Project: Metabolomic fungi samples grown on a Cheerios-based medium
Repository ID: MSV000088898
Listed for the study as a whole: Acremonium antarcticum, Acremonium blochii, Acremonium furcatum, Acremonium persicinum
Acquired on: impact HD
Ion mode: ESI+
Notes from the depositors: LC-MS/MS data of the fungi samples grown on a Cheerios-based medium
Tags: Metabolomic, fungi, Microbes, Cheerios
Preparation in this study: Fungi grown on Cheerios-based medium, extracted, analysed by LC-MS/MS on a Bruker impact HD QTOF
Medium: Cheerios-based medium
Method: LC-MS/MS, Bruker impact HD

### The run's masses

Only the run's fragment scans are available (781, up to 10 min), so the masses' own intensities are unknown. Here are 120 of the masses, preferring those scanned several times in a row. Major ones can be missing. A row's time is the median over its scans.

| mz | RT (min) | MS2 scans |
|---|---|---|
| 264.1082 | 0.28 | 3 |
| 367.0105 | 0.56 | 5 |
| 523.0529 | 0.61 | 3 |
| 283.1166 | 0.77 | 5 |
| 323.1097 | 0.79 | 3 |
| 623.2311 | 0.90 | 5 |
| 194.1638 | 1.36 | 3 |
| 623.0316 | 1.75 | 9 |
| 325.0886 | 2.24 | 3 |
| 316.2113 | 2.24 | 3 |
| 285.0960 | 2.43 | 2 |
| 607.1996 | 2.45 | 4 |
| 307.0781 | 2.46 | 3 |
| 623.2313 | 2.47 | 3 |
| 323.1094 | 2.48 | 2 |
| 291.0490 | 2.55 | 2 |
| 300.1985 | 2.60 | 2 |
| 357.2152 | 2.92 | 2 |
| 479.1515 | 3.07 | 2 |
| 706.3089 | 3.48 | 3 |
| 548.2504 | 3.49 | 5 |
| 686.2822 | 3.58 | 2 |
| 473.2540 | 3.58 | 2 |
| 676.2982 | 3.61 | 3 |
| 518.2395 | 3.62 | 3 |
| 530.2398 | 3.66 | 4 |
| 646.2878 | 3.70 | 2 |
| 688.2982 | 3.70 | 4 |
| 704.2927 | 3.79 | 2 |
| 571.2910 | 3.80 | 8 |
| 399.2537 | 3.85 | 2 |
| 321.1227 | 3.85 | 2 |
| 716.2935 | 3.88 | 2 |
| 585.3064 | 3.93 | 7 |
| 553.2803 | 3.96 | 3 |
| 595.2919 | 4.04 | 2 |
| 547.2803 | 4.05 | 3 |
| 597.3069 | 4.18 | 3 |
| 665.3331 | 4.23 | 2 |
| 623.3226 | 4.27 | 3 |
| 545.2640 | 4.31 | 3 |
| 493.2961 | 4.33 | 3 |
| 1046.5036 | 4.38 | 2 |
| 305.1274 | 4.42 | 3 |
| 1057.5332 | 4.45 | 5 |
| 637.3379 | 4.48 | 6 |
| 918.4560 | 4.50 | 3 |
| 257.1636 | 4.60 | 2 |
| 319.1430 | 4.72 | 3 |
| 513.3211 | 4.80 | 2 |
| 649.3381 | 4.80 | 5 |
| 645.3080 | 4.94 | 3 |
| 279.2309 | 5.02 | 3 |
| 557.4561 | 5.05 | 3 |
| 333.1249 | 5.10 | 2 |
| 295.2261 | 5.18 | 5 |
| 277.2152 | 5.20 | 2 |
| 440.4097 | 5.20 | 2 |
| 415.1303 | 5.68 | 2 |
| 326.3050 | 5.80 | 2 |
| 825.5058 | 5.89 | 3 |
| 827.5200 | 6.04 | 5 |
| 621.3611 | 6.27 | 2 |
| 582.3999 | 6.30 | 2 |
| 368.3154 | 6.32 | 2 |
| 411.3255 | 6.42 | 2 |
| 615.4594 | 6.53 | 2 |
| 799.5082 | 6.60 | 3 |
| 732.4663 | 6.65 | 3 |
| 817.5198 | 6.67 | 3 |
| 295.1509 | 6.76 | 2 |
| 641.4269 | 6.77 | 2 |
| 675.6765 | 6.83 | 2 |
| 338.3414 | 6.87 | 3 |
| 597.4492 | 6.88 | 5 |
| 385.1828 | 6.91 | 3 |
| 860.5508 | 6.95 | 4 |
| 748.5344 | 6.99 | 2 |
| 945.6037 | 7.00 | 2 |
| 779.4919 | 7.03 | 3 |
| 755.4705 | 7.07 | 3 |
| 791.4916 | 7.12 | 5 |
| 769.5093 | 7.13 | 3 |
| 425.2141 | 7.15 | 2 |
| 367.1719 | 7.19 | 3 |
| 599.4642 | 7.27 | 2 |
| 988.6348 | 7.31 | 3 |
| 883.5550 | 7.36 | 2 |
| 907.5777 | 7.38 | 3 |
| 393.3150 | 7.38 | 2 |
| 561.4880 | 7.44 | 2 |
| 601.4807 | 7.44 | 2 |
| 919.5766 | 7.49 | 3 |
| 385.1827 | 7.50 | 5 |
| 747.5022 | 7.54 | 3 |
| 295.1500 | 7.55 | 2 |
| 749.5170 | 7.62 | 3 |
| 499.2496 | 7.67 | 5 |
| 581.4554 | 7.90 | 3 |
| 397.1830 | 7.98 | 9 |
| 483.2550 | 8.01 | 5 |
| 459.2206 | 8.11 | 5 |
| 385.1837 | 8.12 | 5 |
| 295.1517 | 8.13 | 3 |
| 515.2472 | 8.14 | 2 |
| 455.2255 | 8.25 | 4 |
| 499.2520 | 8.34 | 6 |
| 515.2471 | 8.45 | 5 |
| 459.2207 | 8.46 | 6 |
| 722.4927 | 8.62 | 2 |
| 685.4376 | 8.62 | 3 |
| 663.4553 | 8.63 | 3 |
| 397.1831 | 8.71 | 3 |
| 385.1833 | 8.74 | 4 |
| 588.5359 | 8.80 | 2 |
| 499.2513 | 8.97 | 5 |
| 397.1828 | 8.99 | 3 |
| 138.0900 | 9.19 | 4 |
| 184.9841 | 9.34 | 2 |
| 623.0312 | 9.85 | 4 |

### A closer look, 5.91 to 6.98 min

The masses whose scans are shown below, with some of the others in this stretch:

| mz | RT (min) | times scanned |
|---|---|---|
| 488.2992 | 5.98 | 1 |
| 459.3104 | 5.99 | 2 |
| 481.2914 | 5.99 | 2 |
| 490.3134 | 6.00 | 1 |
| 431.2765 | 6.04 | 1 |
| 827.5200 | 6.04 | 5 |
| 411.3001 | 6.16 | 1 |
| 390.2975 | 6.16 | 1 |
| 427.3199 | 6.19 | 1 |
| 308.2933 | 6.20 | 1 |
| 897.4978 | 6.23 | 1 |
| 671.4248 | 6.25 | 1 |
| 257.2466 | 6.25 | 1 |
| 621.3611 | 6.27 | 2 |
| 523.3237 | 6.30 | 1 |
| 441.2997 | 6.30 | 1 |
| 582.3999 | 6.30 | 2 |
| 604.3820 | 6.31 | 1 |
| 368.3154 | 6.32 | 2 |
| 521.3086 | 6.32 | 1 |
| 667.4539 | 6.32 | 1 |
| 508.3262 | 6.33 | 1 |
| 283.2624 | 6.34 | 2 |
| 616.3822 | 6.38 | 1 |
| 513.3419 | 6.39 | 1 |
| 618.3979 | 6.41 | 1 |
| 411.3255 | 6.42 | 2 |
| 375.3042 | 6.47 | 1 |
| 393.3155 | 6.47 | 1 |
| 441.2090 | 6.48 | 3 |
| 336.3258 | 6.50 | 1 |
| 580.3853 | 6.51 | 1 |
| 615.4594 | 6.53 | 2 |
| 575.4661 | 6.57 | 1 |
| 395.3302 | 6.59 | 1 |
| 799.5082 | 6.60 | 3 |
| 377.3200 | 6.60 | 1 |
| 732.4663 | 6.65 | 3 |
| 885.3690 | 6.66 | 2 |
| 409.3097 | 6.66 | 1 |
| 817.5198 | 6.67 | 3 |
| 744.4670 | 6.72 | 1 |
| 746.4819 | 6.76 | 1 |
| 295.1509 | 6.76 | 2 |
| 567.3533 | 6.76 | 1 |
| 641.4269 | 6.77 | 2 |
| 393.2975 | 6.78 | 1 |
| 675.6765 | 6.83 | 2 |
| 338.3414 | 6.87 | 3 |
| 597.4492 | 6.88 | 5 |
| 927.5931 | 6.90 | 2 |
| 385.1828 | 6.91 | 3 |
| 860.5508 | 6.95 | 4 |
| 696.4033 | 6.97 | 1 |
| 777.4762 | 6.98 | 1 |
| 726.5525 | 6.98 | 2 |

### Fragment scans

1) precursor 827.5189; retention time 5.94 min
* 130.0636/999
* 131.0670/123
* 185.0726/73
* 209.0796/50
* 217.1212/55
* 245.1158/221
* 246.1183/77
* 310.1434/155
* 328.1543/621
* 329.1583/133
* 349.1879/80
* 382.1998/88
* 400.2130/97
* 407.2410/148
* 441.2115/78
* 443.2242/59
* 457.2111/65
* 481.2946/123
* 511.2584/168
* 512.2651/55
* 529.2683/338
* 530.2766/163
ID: Ion C50H71N2O8+, likely [2M+H]+ of C25H35NO4; structure open. Another ion of the same compound would help confirm this.
Peaks: 130.0636: C9H8N+; 209.0796: C11H13O4+; 217.1212: C14H17O2+; 245.1158: C15H17O3+; 310.1434: C22H18N2+•; 328.1543: C22H20N2O+•; 349.1879: C22H25N2O2+; 441.2115: C28H29N2O3+; 481.2946: C33H39NO2+•

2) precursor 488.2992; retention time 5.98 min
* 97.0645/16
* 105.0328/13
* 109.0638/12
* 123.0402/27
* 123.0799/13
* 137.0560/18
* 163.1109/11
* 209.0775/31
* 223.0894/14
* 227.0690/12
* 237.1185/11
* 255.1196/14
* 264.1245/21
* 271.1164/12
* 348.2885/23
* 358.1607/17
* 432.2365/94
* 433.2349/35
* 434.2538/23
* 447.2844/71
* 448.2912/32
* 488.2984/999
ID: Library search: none. No formula scored well. Low-mass fragments fit 163.1109 C11H15O+, 123.0799 C8H11O+, 109.0638 C7H9O+, 97.0645 C6H9O+.

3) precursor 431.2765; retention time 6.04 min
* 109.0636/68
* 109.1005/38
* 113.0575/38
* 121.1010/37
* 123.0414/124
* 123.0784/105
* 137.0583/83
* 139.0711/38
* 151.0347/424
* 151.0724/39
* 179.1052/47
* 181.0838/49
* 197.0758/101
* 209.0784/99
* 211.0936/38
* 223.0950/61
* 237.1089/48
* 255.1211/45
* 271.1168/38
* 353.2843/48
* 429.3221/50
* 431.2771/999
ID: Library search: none. No formula scored well. Low-mass fragments fit 109.1005 C8H13+.

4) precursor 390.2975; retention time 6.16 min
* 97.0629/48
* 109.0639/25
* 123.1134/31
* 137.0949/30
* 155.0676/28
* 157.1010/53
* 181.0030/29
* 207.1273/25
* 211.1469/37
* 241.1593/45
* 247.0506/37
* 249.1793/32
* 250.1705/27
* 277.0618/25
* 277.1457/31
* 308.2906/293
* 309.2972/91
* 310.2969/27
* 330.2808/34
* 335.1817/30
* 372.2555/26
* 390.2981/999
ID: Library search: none. No formula scored well. Low-mass fragments fit 137.0949 C9H13O+, 109.0639 C7H9O+.

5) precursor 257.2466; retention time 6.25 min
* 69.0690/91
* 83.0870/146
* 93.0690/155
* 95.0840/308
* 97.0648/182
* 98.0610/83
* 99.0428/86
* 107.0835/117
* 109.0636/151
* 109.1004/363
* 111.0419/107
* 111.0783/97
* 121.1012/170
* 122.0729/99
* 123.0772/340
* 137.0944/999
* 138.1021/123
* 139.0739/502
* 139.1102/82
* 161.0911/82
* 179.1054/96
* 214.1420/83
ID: Ion C16H33O2+, likely [M+H]+ of C16H32O2; structure open.

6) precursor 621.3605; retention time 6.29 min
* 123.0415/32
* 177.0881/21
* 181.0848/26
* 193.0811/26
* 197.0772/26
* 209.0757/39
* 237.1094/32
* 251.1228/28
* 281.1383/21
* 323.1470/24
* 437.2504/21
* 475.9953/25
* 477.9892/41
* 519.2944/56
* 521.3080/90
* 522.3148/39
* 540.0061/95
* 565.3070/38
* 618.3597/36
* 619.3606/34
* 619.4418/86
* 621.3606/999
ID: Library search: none. No formula scored well.

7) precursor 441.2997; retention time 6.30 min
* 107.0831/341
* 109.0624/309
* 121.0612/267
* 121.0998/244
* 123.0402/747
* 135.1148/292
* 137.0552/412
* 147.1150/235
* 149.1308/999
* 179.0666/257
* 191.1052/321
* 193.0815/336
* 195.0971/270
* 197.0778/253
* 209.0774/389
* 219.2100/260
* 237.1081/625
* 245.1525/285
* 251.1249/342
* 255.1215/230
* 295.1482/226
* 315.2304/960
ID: Best ion formula, uncertain: C28H41O4+. Much of the strong signal is not assigned to this ion.

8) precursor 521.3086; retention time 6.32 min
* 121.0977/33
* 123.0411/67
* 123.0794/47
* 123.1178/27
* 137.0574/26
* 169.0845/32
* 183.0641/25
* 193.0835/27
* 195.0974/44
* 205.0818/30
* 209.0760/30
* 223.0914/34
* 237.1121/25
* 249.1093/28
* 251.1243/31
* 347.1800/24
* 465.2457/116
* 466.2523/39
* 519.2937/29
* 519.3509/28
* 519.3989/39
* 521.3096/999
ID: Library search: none. No formula scored well. Low-mass fragments fit 123.0794 C8H11O+.

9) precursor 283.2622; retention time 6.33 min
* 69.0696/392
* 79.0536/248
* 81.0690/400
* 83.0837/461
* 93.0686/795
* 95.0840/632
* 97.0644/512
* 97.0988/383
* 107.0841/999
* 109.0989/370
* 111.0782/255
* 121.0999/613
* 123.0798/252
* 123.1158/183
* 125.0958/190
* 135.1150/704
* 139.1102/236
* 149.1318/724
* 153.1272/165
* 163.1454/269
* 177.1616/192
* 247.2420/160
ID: Ion C18H35O2+, likely [M+H]+ of C18H34O2; structure open.
Peaks: 69.0696: C5H9+; 79.0536: C6H7+; 81.0690: C6H9+; 93.0686: C7H9+; 95.0840: C7H11+; 97.0644: C6H9O+; 107.0841: C8H11+; 121.0999: C9H13+; 123.0798: C8H11O+; 123.1158: C9H15+; 125.0958: C8H13O+; 135.1150: C10H15+; 139.1102: C9H15O+; 149.1318: C11H17+

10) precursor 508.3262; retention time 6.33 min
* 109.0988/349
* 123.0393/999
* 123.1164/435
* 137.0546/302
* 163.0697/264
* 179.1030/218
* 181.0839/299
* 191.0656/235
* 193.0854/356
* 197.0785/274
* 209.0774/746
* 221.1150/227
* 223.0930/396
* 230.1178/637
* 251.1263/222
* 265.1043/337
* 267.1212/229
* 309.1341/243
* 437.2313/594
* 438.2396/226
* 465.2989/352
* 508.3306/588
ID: Best ion formula, uncertain: C28H46NO7+. This scan alone may not settle the call.

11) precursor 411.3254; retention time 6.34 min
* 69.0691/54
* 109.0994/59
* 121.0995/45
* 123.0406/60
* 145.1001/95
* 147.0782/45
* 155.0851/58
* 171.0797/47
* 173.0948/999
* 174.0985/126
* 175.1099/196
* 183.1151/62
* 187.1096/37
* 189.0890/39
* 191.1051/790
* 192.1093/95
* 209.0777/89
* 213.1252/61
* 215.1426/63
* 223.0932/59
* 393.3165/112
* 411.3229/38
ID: Composition C28H43O2+; not identified further.
Peaks: 69.0691: C5H9+; 109.0994: C8H13+; 121.0995: C9H13+; 145.1001: C11H13+; 147.0782: C10H11O+; 171.0797: C12H11O+; 173.0948: C12H13O+; 175.1099: C12H15O+; 183.1151: C14H15+; 191.1051: C12H15O2+; 213.1252: C15H17O+; 411.3229: precursor

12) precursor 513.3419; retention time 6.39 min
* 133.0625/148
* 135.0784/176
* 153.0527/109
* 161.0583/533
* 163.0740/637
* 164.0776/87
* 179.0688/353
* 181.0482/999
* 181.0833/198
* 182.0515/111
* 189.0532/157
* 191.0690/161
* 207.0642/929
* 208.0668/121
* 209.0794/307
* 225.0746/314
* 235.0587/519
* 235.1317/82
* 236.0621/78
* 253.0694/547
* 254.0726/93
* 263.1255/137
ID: Ion C28H49O8+, likely [M+H]+ of C28H48O8; structure open.
Peaks: 135.0784: C9H11O+; 153.0527: C8H9O3+; 161.0583: C10H9O2+; 163.0740: C10H11O2+; 179.0688: C10H11O3+; 181.0482: C9H9O4+; 181.0833: C10H13O3+; 189.0532: C11H9O3+; 191.0690: C11H11O3+; 207.0642: C11H11O4+; 209.0794: C11H13O4+; 225.0746: C11H13O5+; 235.0587: C12H11O5+; 235.1317: C14H19O3+; 253.0694: C12H13O6+; 263.1255: C15H19O4+

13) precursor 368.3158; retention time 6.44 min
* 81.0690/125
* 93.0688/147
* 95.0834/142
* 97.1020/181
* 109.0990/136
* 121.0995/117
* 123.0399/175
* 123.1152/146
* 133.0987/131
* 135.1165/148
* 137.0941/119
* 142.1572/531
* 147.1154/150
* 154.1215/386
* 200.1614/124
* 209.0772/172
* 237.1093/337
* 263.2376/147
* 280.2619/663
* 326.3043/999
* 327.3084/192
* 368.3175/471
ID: Best ion formula, uncertain: C22H42NO3+.

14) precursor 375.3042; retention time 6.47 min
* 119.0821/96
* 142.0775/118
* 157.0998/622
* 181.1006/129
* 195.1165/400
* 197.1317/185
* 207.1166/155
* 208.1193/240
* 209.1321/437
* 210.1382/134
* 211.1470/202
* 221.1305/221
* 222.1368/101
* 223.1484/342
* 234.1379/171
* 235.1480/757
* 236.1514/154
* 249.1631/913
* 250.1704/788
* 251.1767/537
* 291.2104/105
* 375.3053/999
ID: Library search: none. No formula scored well. Low-mass fragments fit 157.0998 C12H13+.

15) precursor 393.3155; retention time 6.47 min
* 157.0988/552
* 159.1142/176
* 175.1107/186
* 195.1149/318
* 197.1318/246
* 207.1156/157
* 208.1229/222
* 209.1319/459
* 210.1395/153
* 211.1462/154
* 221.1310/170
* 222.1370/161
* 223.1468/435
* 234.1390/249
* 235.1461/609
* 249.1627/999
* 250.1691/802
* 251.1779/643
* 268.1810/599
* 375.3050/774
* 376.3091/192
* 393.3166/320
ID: Best ion formula, uncertain: C28H41O+.
Peaks: 157.0988: C12H13+; 175.1107: C12H15O+; 195.1149: C15H15+; 207.1156: C16H15+; 208.1229: C16H16+•; 211.1462: C16H19+; 221.1310: C17H17+; 223.1468: C17H19+; 234.1390: C18H18+•; 235.1461: C18H19+; 249.1627: C19H21+; 250.1691: C19H22+•; 251.1779: C19H23+; 268.1810: C19H24O+•

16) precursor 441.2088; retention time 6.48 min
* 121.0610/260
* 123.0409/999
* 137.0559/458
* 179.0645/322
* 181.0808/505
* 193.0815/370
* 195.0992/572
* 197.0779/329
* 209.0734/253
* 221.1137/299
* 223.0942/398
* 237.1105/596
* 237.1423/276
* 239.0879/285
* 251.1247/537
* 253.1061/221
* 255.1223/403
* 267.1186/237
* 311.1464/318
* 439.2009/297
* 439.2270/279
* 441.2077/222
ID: Ion C20H34NaO9+, likely [M+Na]+ of C20H34O9; structure open. This scan alone may not settle the call.
Peaks: 121.0610: C6H10NaO+; 137.0559: C6H10NaO2+; 193.0815: C9H14NaO3+; 195.0992: C11H15O3+; 221.1137: C11H18NaO3+; 223.0942: C12H15O4+; 237.1105: C13H17O4+; 239.0879: C10H16NaO5+; 251.1247: C14H19O4+; 267.1186: C12H20NaO5+; 311.1464: C16H23O6+

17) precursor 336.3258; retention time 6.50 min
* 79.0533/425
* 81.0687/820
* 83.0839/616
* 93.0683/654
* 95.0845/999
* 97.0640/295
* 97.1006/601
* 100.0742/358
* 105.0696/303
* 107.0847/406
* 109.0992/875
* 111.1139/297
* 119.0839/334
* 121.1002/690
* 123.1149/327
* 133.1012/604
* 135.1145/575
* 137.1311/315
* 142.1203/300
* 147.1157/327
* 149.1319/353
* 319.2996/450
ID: A weak lead: FA 22:2 amide, C22H41NO, [M+H]+.
Peaks: 79.0533: C6H7+; 81.0687: C6H9+; 83.0839: C6H11+; 93.0683: C7H9+; 95.0845: C7H11+; 97.0640: C6H9O+; 97.1006: C7H13+; 100.0742: C5H10NO+; 105.0696: C8H9+; 107.0847: C8H11+; 109.0992: C8H13+; 119.0839: C9H11+; 121.1002: C9H13+; 123.1149: C9H15+; 137.1311: C10H17+; 147.1157: C11H15+; 149.1319: C11H17+

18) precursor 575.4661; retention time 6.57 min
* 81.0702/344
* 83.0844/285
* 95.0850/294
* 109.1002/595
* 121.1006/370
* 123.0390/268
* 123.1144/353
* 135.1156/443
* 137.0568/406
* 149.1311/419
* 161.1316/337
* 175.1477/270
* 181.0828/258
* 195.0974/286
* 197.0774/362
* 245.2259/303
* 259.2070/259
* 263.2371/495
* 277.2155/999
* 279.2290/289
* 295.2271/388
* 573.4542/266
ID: Best ion formula, uncertain: C36H63O5+. This scan alone may not settle the call.

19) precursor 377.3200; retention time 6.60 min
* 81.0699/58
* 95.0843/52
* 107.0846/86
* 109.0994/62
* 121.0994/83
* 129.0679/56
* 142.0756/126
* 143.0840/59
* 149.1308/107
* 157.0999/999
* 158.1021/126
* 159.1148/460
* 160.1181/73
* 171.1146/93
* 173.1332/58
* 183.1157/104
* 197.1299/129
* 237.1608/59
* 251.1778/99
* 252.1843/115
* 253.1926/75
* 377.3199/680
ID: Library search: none. Tentative formulas, best first: C28H41+ 0.76. If C28H41+: fragment formulas: 253.1926 C19H25+, 251.1778 C19H23+, 237.1608 C18H21+, 197.1299 C15H17+, 183.1157 C14H15+, 171.1146 C13H15+, 159.1148 C12H15+, 157.0999 C12H13+, 149.1308 C11H17+, 143.0840 C11H11+, 129.0679 C10H9+, 121.0994 C9H13+, 109.0994 C8H13+, 107.0846 C8H11+, 95.0843 C7H11+, 81.0699 C6H9+.

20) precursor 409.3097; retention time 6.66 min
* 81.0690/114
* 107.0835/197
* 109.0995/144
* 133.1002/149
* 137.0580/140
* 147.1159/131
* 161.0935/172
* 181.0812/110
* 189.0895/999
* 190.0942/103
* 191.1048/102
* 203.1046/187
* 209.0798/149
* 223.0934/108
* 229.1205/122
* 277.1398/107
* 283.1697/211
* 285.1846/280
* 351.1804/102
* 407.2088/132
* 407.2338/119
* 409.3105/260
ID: Best ion formula, uncertain: C28H41O2+.
Possible structures for C28H40O2 [M+H]+ (probability): 0.15 CC(C)=CCCC(C)=CCCC(C)=CCCC1(C)C=Cc2cc(O)c(C)c(C)c2O1; 0.05 CC(C)=CCCC(C)=CCCC(C)=CCCC1(C)CC(=O)c2cc(C)c(C)cc2O1; 0.04 C=c1c(O)cc(=CC=C(C)CCC=C(C)CCC=C(C)CCC=C(C)C)c(O)c1C; 0.76 none of these
Peaks: 81.0690: C6H9+; 107.0835: C8H11+; 109.0995: C8H13+; 133.1002: C10H13+; 137.0580: C8H9O2+; 147.1159: C11H15+; 189.0895: C12H13O2+; 191.1048: C12H15O2+; 203.1046: C13H15O2+; 229.1205: C15H17O2+; 409.3105: precursor

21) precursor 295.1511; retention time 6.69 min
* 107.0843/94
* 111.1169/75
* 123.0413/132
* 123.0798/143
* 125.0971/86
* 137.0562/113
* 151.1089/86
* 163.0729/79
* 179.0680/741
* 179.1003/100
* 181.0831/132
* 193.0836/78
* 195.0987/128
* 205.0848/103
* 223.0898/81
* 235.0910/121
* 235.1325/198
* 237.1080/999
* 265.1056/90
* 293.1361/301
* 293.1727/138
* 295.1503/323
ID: Best ion formula, uncertain: C14H24NaO5+. This scan alone may not settle the call.

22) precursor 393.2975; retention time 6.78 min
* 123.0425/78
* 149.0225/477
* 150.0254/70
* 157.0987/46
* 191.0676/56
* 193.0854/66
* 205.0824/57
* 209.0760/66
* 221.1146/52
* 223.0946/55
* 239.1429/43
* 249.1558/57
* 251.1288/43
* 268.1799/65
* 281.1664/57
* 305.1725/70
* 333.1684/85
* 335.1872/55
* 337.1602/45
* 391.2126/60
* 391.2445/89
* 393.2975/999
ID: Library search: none. No formula scored well.

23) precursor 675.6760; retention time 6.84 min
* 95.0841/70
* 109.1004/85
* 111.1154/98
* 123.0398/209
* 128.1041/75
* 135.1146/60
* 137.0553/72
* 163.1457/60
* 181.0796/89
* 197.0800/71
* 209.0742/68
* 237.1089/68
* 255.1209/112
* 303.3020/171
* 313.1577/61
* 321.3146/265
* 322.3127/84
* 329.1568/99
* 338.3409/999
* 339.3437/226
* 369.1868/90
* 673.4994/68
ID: Composition C44H87N2O2+; not identified further. This scan alone may not settle the call.

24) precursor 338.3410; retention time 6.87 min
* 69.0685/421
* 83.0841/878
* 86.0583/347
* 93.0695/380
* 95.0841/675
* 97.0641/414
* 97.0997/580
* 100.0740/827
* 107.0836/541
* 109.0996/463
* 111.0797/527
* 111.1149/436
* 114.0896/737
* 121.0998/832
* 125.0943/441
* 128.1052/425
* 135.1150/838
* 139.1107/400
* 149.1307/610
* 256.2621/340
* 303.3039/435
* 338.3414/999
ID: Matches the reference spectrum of FA 22:1 amide: C22H43NO, ion [M+H]+. Double-bond position and branching are not determined. Compound class: fatty acid amide.
Peaks: 69.0685: C5H9+; 83.0841: C6H11+; 86.0583: C4H8NO+; 93.0695: C7H9+; 95.0841: C7H11+; 97.0641: C6H9O+; 97.0997: C7H13+; 100.0740: C5H10NO+; 107.0836: C8H11+; 109.0996: C8H13+; 111.0797: C7H11O+; 111.1149: C8H15+; 114.0896: C6H12NO+; 121.0998: C9H13+; 125.0943: C8H13O+; 128.1052: C7H14NO+; 135.1150: C10H15+; 139.1107: C9H15O+; 149.1307: C11H17+; 338.3414: precursor

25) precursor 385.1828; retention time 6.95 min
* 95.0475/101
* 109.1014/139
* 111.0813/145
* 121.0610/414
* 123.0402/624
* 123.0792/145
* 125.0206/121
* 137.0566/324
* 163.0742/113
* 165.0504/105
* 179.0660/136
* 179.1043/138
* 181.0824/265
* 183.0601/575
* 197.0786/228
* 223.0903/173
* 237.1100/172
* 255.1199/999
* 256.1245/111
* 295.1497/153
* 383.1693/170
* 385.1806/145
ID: Best ion formula, uncertain: C17H30NaO8+.
Peaks: 95.0475: C6H7O+; 121.0610: C6H10NaO+; 123.0792: C8H11O+; 125.0206: C4H6NaO3+; 137.0566: C6H10NaO2+; 163.0742: C10H11O2+; 165.0504: C7H10NaO3+; 179.0660: C8H12NaO3+; 179.1043: C11H15O2+; 181.0824: C8H14NaO3+; 183.0601: C7H12NaO4+; 197.0786: C10H13O4+; 255.1199: C13H19O5+; 385.1806: precursor

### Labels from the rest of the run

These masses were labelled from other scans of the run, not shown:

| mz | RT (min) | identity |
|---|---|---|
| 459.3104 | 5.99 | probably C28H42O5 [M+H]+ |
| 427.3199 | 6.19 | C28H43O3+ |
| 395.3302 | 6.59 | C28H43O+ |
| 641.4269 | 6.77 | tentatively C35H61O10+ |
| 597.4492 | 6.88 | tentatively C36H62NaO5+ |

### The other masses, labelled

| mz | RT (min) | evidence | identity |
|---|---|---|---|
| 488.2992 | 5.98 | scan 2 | unlabelled |
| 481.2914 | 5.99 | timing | probably [M+Na]+ of the molecule that gives 459.3104 (C28H42O5) |
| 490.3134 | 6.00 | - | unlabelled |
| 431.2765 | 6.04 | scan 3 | unlabelled |
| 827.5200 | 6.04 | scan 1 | probably C25H35NO4 [2M+H]+ |
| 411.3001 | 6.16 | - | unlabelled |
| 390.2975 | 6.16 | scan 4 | unlabelled |
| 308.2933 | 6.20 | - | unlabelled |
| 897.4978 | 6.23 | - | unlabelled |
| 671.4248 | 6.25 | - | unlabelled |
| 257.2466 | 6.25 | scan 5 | probably C16H32O2 [M+H]+ |
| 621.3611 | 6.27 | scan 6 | unlabelled |
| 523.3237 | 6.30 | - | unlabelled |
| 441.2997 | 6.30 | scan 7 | tentatively C28H41O4+ (the spectrum may be mixed) |
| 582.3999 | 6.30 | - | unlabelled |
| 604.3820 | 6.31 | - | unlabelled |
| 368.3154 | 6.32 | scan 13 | tentatively C22H42NO3+ |
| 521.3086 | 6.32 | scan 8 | unlabelled |
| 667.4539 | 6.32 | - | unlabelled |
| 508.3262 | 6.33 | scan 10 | tentatively C28H46NO7+ |
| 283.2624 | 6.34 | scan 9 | probably C18H34O2 [M+H]+ |
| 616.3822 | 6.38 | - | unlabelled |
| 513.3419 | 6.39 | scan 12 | probably C28H48O8 [M+H]+ |
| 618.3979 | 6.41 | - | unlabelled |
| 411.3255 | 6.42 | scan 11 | C28H43O2+ |
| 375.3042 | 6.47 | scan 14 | unlabelled |
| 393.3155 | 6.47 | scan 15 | tentatively C28H41O+ |
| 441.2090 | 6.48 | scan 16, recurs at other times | probably C20H34O9 [M+Na]+ (perhaps background, or a peak's tail) |
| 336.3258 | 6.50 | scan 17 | tentatively FA 22:2 amide, C22H41NO [M+H]+, usually a lab contaminant |
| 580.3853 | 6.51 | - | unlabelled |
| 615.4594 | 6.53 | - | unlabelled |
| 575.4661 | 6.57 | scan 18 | tentatively C36H63O5+ |
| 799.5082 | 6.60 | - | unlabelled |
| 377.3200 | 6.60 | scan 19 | unlabelled |
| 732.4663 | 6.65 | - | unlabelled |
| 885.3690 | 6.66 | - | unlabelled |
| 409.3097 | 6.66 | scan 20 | tentatively C28H41O2+ |
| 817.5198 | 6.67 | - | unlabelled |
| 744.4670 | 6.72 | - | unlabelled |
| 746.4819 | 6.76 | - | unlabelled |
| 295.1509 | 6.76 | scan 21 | tentatively C14H24NaO5+ |
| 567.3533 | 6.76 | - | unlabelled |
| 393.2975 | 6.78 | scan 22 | unlabelled |
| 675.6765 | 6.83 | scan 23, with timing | probably [2M+H]+ of the molecule that gives 338.3414 (putatively FA 22:1 amide), usually a lab contaminant |
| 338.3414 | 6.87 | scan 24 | putatively FA 22:1 amide, C22H43NO [M+H]+, usually a lab contaminant |
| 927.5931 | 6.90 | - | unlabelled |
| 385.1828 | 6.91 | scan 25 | tentatively C17H30NaO8+ |
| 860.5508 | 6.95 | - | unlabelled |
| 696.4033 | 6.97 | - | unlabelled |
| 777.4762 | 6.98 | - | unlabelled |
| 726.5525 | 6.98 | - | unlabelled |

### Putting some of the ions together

- At 5.99 min, 2 masses probably come from one molecule, C28H42O5: 459.3104 [M+H]+ and 481.2914 [M+Na]+.
- At 6.87 min, 2 masses probably come from one molecule, putatively FA 22:1 amide (C22H43NO), usually a lab contaminant: 338.3414 [M+H]+ and 675.6765 [2M+H]+.